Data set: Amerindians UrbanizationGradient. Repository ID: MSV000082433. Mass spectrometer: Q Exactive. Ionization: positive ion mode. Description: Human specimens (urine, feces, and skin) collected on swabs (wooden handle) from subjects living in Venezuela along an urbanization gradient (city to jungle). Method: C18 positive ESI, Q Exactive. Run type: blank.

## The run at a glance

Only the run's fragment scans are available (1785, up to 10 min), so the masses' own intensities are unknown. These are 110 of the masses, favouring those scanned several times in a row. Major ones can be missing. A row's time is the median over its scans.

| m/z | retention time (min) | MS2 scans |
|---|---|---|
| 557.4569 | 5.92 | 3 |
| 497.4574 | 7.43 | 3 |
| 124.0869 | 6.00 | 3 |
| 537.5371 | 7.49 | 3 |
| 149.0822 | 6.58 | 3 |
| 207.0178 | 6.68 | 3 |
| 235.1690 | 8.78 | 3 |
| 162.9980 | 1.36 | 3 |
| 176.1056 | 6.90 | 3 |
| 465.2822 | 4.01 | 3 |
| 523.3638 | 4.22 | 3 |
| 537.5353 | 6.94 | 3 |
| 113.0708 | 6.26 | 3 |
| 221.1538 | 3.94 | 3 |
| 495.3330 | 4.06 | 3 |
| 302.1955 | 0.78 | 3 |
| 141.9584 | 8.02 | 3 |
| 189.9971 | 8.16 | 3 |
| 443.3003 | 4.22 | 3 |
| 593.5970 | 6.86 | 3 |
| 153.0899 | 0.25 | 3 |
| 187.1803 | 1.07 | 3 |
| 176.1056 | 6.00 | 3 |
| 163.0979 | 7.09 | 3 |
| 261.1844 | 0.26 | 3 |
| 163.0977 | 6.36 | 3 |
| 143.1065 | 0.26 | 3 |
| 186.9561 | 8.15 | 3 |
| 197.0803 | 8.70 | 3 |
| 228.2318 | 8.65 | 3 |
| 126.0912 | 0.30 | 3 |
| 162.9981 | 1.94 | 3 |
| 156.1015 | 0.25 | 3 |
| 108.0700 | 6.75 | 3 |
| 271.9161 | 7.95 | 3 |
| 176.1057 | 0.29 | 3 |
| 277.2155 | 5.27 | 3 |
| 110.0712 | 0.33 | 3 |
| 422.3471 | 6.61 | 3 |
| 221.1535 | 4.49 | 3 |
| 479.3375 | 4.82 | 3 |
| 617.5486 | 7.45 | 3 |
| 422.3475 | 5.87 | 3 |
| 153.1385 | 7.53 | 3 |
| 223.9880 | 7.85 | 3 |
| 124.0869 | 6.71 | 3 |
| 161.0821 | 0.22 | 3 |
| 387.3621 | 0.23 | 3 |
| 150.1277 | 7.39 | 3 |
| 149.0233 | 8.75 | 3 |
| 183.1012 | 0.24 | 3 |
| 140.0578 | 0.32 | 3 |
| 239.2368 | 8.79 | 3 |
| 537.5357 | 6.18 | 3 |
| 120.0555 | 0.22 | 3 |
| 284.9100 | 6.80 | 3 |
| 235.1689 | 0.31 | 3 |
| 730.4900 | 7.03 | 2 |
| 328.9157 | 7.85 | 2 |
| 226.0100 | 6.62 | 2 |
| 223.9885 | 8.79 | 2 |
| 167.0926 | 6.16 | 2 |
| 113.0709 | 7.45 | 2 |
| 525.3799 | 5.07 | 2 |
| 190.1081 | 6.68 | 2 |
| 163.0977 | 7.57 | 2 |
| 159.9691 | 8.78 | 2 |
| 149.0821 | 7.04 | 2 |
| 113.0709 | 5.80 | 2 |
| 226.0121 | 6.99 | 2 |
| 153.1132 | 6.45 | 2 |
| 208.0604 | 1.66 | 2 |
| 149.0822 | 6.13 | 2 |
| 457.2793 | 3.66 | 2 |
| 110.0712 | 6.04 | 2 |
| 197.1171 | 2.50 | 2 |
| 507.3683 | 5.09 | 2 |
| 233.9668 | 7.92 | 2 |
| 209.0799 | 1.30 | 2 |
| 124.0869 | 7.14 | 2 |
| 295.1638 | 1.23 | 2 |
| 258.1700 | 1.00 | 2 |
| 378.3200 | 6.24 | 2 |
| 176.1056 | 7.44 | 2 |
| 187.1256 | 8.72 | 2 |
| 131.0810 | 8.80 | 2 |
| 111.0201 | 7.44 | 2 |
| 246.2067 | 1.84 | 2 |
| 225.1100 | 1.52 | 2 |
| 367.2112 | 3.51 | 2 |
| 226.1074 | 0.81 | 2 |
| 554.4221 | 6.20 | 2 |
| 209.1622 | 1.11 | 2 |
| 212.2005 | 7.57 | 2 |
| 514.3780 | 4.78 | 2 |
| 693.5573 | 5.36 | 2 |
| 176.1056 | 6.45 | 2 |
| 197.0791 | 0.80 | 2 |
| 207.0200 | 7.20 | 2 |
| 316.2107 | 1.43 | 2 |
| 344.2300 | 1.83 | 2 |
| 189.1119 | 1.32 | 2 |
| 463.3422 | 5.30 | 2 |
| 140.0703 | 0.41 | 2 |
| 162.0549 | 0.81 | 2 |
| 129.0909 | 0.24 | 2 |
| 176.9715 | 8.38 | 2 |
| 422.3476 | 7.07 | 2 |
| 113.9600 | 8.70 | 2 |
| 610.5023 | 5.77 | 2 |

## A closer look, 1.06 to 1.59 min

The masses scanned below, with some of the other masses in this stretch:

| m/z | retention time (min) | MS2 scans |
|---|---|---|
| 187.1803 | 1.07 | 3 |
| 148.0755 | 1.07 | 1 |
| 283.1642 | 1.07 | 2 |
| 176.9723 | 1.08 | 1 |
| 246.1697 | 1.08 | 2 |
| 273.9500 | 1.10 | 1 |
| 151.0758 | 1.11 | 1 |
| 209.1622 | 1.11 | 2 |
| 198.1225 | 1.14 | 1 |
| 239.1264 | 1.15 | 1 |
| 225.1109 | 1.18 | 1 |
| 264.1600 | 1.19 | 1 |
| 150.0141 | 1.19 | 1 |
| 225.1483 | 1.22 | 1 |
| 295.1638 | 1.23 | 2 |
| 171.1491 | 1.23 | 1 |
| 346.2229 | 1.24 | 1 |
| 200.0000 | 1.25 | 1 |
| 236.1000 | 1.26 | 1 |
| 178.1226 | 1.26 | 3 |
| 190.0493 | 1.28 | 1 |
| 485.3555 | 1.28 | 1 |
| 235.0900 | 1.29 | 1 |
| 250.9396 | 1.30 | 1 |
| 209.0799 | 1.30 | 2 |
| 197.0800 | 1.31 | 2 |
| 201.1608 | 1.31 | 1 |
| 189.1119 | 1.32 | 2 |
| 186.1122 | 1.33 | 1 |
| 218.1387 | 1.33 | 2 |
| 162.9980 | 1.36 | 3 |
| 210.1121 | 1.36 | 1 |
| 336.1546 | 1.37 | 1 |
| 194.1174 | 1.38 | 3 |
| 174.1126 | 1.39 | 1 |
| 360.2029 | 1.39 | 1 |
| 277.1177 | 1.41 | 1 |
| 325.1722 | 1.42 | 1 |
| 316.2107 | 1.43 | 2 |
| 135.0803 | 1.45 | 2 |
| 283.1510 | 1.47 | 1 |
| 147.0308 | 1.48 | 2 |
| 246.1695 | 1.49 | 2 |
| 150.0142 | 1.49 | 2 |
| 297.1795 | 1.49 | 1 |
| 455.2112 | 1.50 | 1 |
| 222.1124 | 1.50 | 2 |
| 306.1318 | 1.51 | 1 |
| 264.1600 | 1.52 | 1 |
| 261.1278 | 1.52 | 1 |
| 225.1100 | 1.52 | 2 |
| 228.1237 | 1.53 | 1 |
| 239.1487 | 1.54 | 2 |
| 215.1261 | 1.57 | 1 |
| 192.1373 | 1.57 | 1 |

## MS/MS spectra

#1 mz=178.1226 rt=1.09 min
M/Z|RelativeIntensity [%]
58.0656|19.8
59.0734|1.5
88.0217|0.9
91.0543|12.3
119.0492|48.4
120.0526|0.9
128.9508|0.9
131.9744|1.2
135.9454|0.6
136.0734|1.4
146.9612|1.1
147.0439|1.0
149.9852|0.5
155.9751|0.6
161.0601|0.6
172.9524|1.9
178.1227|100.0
The ion is C11H16NO+. Estimated probability 1.00. Class: Benzene and substituted derivatives.
Ranked candidates for C11H16NO [M]+:
  (3-formylphenyl)methyl-trimethylazanium, C[N+](C)(C)Cc1cccc(C=O)c1: 0.31
  (2-formylphenyl)methyl-trimethylazanium, C[N+](C)(C)Cc1ccccc1C=O: 0.27
  trimethyl(phenacyl)azanium, C[N+](C)(C)CC(=O)c1ccccc1: 0.16
  (4-formylphenyl)methyl-trimethylazanium, C[N+](C)(C)Cc1ccc(C=O)cc1: 0.04
  not listed: 0.22
Peak formulas, by exact mass:
  58.0656 C3H8N+
  91.0543 C7H7+ (loss of C4H9NO)
  119.0492 C8H7O+ (loss of C3H9N)
  178.1227 C11H16NO+ (precursor)

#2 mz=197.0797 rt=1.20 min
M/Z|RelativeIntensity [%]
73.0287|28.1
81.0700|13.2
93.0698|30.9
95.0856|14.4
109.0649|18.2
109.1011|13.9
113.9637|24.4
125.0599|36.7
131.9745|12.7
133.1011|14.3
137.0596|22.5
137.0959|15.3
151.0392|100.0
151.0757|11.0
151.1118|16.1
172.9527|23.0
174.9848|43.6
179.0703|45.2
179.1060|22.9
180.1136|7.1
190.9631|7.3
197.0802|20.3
Likely formula C10H12O4 ([M+H]+, ion C10H13O4+). Estimated probability 0.95.
Ranked candidates for C10H12O4 [M+H]+:
  beta-Hydroxypropiovanillone, COc1cc(C(=O)CCO)ccc1O: 0.10
  not listed: 0.90
Peak formulas, by exact mass:
  73.0287 C3H5O2+
  81.0700 C6H9+
  93.0698 C7H9+
  95.0856 C7H11+
  109.0649 C7H9O+ (loss of C3H4O3)
  109.1011 C8H13+ (loss of C2O4)
  125.0599 C7H9O2+ (loss of C3H4O2)
  137.0596 C8H9O2+ (loss of C2H4O2)
  151.0392 C8H7O3+ (loss of C2H6O)
  151.0757 C9H11O2+ (loss of CH2O2)
  179.0703 C10H11O3+ (loss of H2O)
  197.0802 C10H13O4+ (precursor)

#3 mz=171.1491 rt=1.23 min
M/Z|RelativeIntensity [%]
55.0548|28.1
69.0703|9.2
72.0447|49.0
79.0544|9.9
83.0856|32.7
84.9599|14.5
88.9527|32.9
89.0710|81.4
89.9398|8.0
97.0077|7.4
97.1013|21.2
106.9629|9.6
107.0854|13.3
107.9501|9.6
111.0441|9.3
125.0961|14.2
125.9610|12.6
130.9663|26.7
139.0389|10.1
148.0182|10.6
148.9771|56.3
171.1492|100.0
The ion is C9H19N2O+. Estimated probability 0.96.
Ranked candidates for C9H18N2O [M+H]+:
  3-Cyclohexyl-1,1-dimethylurea, CN(C)C(=O)NC1CCCCC1: 0.36
  not listed: 0.64
Peak formulas, by exact mass:
  55.0548 C4H7+
  69.0703 C5H9+
  72.0447 C3H6NO+ (loss of C6H13N)
  79.0544 C6H7+
  83.0856 C6H11+ (loss of C3H8N2O)
  89.0710 C3H9N2O+ (loss of C6H10)
  97.1013 C7H13+ (loss of C2H6N2O)
  107.0854 C8H11+
  125.0961 C8H13O+ (loss of CH6N2)
  171.1492 C9H19N2O+ (precursor)

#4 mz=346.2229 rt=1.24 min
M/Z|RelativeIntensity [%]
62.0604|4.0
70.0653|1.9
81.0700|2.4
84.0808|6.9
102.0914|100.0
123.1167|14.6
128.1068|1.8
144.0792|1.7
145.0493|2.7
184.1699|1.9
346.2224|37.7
Likely formula C17H31NO6 ([M+H]+, ion C17H32NO6+). Estimated probability 0.99.
Ranked candidates for C17H31NO6 [M+H]+:
  CC1(C)CC(OC(=O)CCC(=O)OCCO)CC(C)(C)N1CCO (in silico): 0.16
  CC1(C)CC(OCCOC(=O)CCC(=O)O)CC(C)(C)N1CCO (in silico): 0.05
  not listed: 0.79
Peak formulas, by exact mass:
  84.0808 C5H10N+
  102.0914 C5H12NO+
  123.1167 C9H15+
  346.2224 C17H32NO6+ (precursor)

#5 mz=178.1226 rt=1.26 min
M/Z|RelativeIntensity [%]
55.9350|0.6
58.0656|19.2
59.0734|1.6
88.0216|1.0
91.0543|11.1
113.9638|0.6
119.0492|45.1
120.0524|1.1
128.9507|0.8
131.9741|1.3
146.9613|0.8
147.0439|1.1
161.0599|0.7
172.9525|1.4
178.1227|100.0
The ion is C11H16NO+. Estimated probability 1.00. Class: Benzene and substituted derivatives. Possibly formed in the source.
Peak formulas, by exact mass:
  58.0656 C3H8N+
  91.0543 C7H7+ (loss of C4H9NO)
  119.0492 C8H7O+ (loss of C3H9N)
  178.1227 C11H16NO+ (precursor)

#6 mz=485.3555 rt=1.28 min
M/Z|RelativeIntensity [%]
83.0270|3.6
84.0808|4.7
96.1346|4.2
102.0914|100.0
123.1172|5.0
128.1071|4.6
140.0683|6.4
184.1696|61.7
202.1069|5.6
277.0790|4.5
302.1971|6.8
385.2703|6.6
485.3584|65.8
Likely formula C26H48N2O6 ([M+H]+, ion C26H49N2O6+). Estimated probability 0.98.
Ranked candidates for C26H48N2O6 [M+H]+:
  CC1(C)CC(OC(=O)CCC(=O)OC2CC(C)(C)N(CCO)C(C)(C)C2)CC(C)(C)N1CCO: 0.49
  CCON1C(C)(C)CC(OC(=O)CCC(=O)OC2CC(C)(C)N(OCC)C(C)(C)C2)CC1(C)C: 0.05
  not listed: 0.46
Peak formulas, by exact mass:
  84.0808 C5H10N+
  102.0914 C5H12NO+
  123.1172 C9H15+
  128.1071 C7H14NO+
  184.1696 C11H22NO+
  202.1069 C9H16NO4+
  302.1971 C15H28NO5+
  385.2703 C20H37N2O5+
  485.3584 C26H49N2O6+ (precursor)

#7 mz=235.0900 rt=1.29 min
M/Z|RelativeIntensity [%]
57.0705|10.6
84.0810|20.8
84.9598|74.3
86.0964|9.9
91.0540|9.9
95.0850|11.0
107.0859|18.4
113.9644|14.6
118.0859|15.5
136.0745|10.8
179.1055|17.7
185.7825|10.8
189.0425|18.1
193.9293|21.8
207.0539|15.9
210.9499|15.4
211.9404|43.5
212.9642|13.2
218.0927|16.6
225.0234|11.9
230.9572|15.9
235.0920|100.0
Low-mass fragments fit 107.0859 C8H11+, 95.0850 C7H11+, 91.0540 C7H7+, 84.0810 C5H10N+, 57.0705 C4H9+.

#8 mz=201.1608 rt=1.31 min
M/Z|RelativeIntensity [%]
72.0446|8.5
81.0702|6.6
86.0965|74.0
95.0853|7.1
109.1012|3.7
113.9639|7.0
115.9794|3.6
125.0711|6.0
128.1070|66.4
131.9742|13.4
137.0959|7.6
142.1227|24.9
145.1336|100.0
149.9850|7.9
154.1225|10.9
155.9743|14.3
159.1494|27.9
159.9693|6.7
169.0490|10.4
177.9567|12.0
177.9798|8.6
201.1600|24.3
The ion is C10H21N2O2+. Possibly formed in the source. Estimated probability 1.00.
Peak formulas, by exact mass:
  72.0446 C3H6NO+
  81.0702 C6H9+
  86.0965 C5H12N+
  95.0853 C7H11+
  128.1070 C7H14NO+ (loss of C3H7NO)
  137.0959 C9H13O+
  142.1227 C8H16NO+ (loss of C2H5NO)
  145.1336 C7H17N2O+ (loss of C3H4O)
  154.1225 C9H16NO+ (loss of CH5NO)
  159.1494 C8H19N2O+ (loss of C2H2O)
  201.1600 C10H21N2O2+ (precursor)

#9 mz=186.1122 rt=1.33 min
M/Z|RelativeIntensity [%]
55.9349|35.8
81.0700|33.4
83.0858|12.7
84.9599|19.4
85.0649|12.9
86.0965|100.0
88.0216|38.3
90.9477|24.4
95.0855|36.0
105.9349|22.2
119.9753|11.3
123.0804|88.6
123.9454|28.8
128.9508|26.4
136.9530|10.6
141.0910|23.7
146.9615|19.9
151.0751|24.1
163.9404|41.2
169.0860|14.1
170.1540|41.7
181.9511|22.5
The ion is C9H16NO3+. Estimated probability 0.99.
Peak formulas, by exact mass:
  81.0700 C6H9+
  83.0858 C6H11+
  85.0649 C5H9O+
  95.0855 C7H11+ (loss of C2H5NO3)
  123.0804 C8H11O+ (loss of CH5NO2)
  141.0910 C8H13O2+ (loss of CH3NO)
  151.0751 C9H11O2+ (loss of H2O + NH3)
  169.0860 C9H13O3+ (loss of NH3)

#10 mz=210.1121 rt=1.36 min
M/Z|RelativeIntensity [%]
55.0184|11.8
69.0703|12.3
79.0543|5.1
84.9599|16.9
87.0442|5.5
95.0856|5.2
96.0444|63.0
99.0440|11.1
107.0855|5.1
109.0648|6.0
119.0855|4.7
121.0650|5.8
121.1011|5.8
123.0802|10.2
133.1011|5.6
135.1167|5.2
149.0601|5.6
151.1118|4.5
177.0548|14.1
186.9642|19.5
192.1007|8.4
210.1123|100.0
The ion is C11H16NO3+. Estimated probability 0.95.
Peak formulas, by exact mass:
  55.0184 C3H3O+
  69.0703 C5H9+
  79.0543 C6H7+
  87.0442 C4H7O2+
  95.0856 C7H11+
  96.0444 C5H6NO+
  99.0440 C5H7O2+
  107.0855 C8H11+
  109.0648 C7H9O+
  119.0855 C9H11+ (loss of C2H5NO3)
  121.0650 C8H9O+ (loss of C3H7NO2)
  121.1011 C9H13+ (loss of C2H3NO3)
  123.0802 C8H11O+ (loss of C3H5NO2)
  133.1011 C10H13+ (loss of CH3NO3)
  135.1167 C10H15+ (loss of CHNO3)
  149.0601 C9H9O2+ (loss of C2H7NO)
  151.1118 C10H15O+ (loss of CHNO2)
  210.1123 C11H16NO3+ (precursor)

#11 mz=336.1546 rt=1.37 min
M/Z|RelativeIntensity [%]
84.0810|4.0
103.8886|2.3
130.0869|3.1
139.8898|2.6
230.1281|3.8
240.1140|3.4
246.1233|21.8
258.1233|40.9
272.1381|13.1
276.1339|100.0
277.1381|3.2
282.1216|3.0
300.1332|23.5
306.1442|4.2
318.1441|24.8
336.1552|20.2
Likely formula C16H21N3O5 ([M+H]+, ion C16H22N3O5+). Estimated probability 0.95.
Peak formulas, by exact mass:
  84.0810 C5H10N+
  246.1233 C13H16N3O2+ (loss of C3H6O3)
  258.1233 C14H16N3O2+ (loss of C2H6O3)
  272.1381 C15H18N3O2+ (loss of CH2O2 + H2O)
  276.1339 C14H18N3O3+ (loss of C2H4O2)
  300.1332 C16H18N3O3+ (loss of 2 H2O)
  306.1442 C15H20N3O4+ (loss of CH2O)
  318.1441 C16H20N3O4+ (loss of H2O)
  336.1552 C16H22N3O5+ (precursor)

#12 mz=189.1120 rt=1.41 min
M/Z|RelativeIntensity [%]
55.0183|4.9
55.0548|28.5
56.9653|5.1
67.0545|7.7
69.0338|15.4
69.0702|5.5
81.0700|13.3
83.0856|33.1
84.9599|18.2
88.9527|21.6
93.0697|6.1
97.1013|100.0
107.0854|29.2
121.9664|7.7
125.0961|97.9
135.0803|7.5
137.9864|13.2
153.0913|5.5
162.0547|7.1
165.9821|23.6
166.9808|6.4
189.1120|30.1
The ion is C9H17O4+. Estimated probability 1.00.
Peak formulas, by exact mass:
  55.0183 C3H3O+
  55.0548 C4H7+
  67.0545 C5H7+
  69.0338 C4H5O+
  69.0702 C5H9+
  81.0700 C6H9+
  83.0856 C6H11+
  93.0697 C7H9+
  97.1013 C7H13+ (loss of C2H4O4)
  107.0854 C8H11+
  125.0961 C8H13O+ (loss of CH2O2 + H2O)
  135.0803 C9H11O+ (loss of 3 H2O)
  153.0913 C9H13O2+ (loss of 2 H2O)
  189.1120 C9H17O4+ (precursor)

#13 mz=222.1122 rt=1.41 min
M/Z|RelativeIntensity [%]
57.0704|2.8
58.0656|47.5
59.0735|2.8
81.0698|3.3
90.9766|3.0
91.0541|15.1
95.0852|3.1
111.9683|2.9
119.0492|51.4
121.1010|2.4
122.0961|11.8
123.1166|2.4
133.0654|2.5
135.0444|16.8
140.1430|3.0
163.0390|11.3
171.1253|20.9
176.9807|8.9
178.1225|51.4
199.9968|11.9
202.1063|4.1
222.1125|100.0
The ion is C12H16NO3+. Estimated probability 1.00.
Ranked candidates for C12H16NO3 [M]+:
  C[N+](C)(C)CC(=O)c1ccc(C(=O)O)cc1 (in silico): 0.10
  C[N+](C)(C)C(C(=O)O)C(=O)c1ccccc1 (in silico): 0.10
  not listed: 0.80
Peak formulas, by exact mass:
  57.0704 C4H9+
  58.0656 C3H8N+
  81.0698 C6H9+
  91.0541 C7H7+
  95.0852 C7H11+
  119.0492 C8H7O+
  121.1010 C9H13+
  122.0961 C8H12N+
  123.1166 C9H15+ (loss of C3HNO3)
  133.0654 C9H9O+ (loss of C3H7NO2)
  135.0444 C8H7O2+ (loss of C4H9NO)
  163.0390 C9H7O3+ (loss of C3H9N)
  178.1225 C11H16NO+ (loss of CO2)
  222.1125 C12H16NO3+ (precursor)

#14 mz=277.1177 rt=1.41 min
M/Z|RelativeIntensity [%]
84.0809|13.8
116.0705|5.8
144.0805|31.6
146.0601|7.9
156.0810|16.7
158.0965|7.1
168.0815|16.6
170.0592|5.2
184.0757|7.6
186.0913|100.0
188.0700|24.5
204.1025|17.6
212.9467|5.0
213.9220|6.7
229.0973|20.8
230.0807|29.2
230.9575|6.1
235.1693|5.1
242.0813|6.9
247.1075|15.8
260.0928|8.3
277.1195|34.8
Likely formula C14H16N2O4 ([M+H]+, ion C14H17N2O4+). Estimated probability 0.83.
Peak formulas, by exact mass:
  84.0809 C5H10N+
  116.0705 C5H10NO2+
  144.0805 C10H10N+
  146.0601 C9H8NO+
  156.0810 C11H10N+
  158.0965 C11H12N+
  168.0815 C12H10N+
  170.0592 C11H8NO+
  184.0757 C12H10NO+ (loss of C2H7NO3)
  186.0913 C12H12NO+ (loss of C2H5NO3)
  188.0700 C11H10NO2+ (loss of C3H7NO2)
  204.1025 C12H14NO2+ (loss of C2H3NO2)
  229.0973 C13H13N2O2+ (loss of CH4O2)
  230.0807 C13H12NO3+ (loss of CH5NO)
  242.0813 C14H12NO3+ (loss of H2O + NH3)
  247.1075 C13H15N2O3+ (loss of CH2O)
  260.0928 C14H14NO4+ (loss of NH3)
  277.1195 C14H17N2O4+ (precursor)

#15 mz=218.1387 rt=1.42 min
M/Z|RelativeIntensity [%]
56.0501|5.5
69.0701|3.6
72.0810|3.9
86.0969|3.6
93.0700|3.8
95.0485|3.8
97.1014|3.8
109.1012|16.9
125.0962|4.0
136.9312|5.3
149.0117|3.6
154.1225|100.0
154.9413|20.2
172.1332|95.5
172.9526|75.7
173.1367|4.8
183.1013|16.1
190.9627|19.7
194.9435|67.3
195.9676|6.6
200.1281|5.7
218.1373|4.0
The ion is C10H20NO4+. Estimated probability 0.95.
Peak formulas, by exact mass:
  56.0501 C3H6N+
  109.1012 C8H13+
  125.0962 C8H13O+ (loss of C2H7NO3)
  154.1225 C9H16NO+ (loss of CH2O2 + H2O)
  172.1332 C9H18NO2+ (loss of CH2O2)
  183.1013 C10H15O3+ (loss of H2O + NH3)
  200.1281 C10H18NO3+ (loss of H2O)
  218.1373 C10H20NO4+ (precursor)

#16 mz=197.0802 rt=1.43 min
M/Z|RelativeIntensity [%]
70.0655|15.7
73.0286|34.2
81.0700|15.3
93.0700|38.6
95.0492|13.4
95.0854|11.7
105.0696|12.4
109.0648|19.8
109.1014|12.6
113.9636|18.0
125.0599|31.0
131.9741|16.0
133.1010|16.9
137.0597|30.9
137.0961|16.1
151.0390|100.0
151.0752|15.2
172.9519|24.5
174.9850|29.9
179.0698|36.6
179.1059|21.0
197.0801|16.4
Level 4: C10H12O4 | [M+H]+.
Peak formulas, by exact mass:
  73.0286 C3H5O2+
  81.0700 C6H9+
  93.0700 C7H9+
  95.0492 C6H7O+
  95.0854 C7H11+
  105.0696 C8H9+ (loss of C2H4O4)
  109.0648 C7H9O+ (loss of C3H4O3)
  109.1014 C8H13+ (loss of C2O4)
  125.0599 C7H9O2+ (loss of C3H4O2)
  137.0597 C8H9O2+ (loss of C2H4O2)
  151.0390 C8H7O3+ (loss of C2H6O)
  151.0752 C9H11O2+ (loss of CH2O2)
  179.0698 C10H11O3+ (loss of H2O)
  197.0801 C10H13O4+ (precursor)

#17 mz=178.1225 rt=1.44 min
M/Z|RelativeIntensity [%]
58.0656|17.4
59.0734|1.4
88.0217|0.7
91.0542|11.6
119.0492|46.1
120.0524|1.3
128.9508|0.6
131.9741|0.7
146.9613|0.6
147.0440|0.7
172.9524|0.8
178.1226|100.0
The ion is C11H16NO+. Possibly formed in the source. Estimated probability 1.00.
Peak formulas, by exact mass:
  58.0656 C3H8N+
  91.0542 C7H7+ (loss of C4H9NO)
  119.0492 C8H7O+ (loss of C3H9N)
  178.1226 C11H16NO+ (precursor)

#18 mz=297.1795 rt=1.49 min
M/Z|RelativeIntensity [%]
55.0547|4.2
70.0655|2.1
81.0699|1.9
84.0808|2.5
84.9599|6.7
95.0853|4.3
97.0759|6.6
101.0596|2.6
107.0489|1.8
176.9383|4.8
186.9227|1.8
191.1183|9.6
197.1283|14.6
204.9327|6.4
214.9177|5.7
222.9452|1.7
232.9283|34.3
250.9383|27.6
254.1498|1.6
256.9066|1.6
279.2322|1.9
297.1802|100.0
Low-mass fragments fit 97.0759 C5H9N2+, 95.0853 C7H11+, 84.0808 C5H10N+, 81.0699 C6H9+, 70.0655 C4H8N+, 55.0547 C4H7+.

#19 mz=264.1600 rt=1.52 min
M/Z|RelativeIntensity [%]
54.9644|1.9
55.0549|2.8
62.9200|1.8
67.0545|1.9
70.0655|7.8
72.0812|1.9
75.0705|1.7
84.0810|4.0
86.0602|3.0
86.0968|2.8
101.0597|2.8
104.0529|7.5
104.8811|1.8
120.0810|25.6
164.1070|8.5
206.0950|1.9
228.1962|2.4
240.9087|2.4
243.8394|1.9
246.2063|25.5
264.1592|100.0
Best ion formula, uncertain: C15H22NO3+. This scan alone may not settle the call. Estimated probability 0.88.
Peak formulas, by exact mass:
  55.0549 C4H7+
  67.0545 C5H7+
  70.0655 C4H8N+
  72.0812 C4H10N+
  84.0810 C5H10N+
  86.0602 C4H8NO+
  86.0968 C5H12N+
  101.0597 C5H9O2+
  120.0810 C8H10N+
  164.1070 C10H14NO+
  264.1592 C15H22NO3+ (precursor)

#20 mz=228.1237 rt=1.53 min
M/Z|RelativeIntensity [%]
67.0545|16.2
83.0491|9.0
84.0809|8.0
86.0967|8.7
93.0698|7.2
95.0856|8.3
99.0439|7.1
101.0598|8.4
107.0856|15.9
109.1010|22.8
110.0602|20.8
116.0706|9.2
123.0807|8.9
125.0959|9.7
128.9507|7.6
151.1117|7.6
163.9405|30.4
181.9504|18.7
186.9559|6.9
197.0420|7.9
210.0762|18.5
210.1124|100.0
Best ion formula, uncertain: C11H18NO4+. Estimated probability 0.84.
Ranked candidates for C11H17NO4 [M+H]+:
  Dimetofrine, CNCC(O)c1cc(OC)c(O)c(OC)c1: 0.10
  not listed: 0.90
Peak formulas, by exact mass:
  67.0545 C5H7+
  83.0491 C5H7O+
  84.0809 C5H10N+
  86.0967 C5H12N+
  93.0698 C7H9+
  95.0856 C7H11+
  99.0439 C5H7O2+
  101.0598 C5H9O2+
  107.0856 C8H11+
  109.1010 C8H13+
  110.0602 C6H8NO+
  116.0706 C5H10NO2+
  123.0807 C8H11O+
  125.0959 C8H13O+
  151.1117 C10H15O+ (loss of CH3NO3)
  210.1124 C11H16NO3+ (loss of H2O)

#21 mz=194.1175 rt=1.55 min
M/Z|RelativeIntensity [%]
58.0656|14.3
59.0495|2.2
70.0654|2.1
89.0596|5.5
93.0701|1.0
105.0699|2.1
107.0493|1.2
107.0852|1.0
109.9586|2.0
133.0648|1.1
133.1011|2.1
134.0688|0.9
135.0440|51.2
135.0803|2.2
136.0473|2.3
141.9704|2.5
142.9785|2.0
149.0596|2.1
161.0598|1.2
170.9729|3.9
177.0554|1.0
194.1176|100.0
The ion is C11H16NO2+. Estimated probability 1.00.
Ranked candidates for C11H16NO2 [M]+:
  (4-carboxyphenyl)methyl-trimethylazanium, C[N+](C)(C)Cc1ccc(C(=O)O)cc1: 0.15
  not listed: 0.85
Peak formulas, by exact mass:
  58.0656 C3H8N+
  59.0495 C3H7O+
  70.0654 C4H8N+
  105.0699 C8H9+ (loss of C3H7NO2)
  133.1011 C10H13+ (loss of CH3NO2)
  135.0440 C8H7O2+ (loss of C3H9N)
  135.0803 C9H11O+ (loss of C2H5NO)
  149.0596 C9H9O2+ (loss of C2H7N)
  194.1176 C11H16NO2+ (precursor)

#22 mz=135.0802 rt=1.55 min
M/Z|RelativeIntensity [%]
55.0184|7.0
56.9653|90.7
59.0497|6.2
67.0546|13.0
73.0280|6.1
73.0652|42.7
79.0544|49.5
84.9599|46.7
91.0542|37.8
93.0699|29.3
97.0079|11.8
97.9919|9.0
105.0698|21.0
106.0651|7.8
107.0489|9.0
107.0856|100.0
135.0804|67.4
The ion is C9H11O+. Estimated probability 1.00.
Peak formulas, by exact mass:
  55.0184 C3H3O+ (loss of C6H8)
  59.0497 C3H7O+ (loss of C6H4)
  67.0546 C5H7+ (loss of C4H4O)
  79.0544 C6H7+ (loss of C3H4O)
  91.0542 C7H7+ (loss of C2H4O)
  93.0699 C7H9+ (loss of C2H2O)
  105.0698 C8H9+ (loss of CH2O)
  107.0489 C7H7O+ (loss of C2H4)
  107.0856 C8H11+ (loss of CO)
  135.0804 C9H11O+ (precursor)

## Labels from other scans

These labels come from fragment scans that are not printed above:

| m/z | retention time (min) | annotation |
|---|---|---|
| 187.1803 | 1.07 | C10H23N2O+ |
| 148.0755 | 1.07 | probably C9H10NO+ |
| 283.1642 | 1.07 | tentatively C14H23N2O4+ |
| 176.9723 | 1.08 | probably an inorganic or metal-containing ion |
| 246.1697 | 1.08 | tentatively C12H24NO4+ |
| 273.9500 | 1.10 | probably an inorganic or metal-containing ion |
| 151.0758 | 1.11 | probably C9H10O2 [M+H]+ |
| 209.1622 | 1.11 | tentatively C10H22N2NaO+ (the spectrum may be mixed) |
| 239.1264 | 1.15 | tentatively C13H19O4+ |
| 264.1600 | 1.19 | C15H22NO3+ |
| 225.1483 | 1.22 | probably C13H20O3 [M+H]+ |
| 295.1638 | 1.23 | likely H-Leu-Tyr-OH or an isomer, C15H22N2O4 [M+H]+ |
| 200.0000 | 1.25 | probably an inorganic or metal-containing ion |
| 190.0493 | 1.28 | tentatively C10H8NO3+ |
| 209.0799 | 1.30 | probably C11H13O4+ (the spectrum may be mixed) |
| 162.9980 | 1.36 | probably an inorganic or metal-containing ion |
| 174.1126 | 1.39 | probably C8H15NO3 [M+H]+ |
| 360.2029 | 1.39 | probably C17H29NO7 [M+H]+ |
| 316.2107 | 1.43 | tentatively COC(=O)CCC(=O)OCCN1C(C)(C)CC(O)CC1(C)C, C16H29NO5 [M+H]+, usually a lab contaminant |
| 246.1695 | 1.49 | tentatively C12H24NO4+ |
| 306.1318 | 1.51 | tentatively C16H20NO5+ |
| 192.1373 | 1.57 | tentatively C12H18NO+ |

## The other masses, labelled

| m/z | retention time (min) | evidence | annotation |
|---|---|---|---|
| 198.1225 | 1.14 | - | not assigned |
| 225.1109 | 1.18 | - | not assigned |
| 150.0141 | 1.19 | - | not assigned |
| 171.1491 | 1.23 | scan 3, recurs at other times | C9H19N2O+ (perhaps background, or a peak's tail) |
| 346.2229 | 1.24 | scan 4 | probably C17H31NO6 [M+H]+ |
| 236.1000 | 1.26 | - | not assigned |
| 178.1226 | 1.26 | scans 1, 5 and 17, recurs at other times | C11H16NO+ (perhaps background, or a peak's tail) |
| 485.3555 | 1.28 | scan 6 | probably C26H48N2O6 [M+H]+ |
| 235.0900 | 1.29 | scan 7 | not assigned |
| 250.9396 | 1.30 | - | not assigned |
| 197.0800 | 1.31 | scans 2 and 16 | probably C10H12O4 [M+H]+ |
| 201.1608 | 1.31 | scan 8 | C10H21N2O2+ |
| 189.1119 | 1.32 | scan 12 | C9H17O4+ |
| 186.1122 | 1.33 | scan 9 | C9H16NO3+ |
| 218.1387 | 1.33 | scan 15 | C10H20NO4+ |
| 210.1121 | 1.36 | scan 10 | C11H16NO3+ |
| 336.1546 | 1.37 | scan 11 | probably C16H21N3O5 [M+H]+ |
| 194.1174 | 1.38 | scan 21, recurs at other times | C11H16NO2+ (perhaps background, or a peak's tail) |
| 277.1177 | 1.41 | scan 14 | probably C14H16N2O4 [M+H]+ |
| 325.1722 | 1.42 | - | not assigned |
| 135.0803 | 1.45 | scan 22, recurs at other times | C9H11O+ (perhaps background, or a peak's tail) |
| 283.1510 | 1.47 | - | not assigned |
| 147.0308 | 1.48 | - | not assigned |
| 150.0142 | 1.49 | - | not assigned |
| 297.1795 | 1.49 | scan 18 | not assigned |
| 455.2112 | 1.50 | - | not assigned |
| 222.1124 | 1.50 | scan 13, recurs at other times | C12H16NO3+ (perhaps background, or a peak's tail) |
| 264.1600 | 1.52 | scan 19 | tentatively C15H22NO3+ |
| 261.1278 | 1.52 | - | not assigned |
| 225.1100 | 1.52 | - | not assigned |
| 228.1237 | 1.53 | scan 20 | tentatively C11H18NO4+ |
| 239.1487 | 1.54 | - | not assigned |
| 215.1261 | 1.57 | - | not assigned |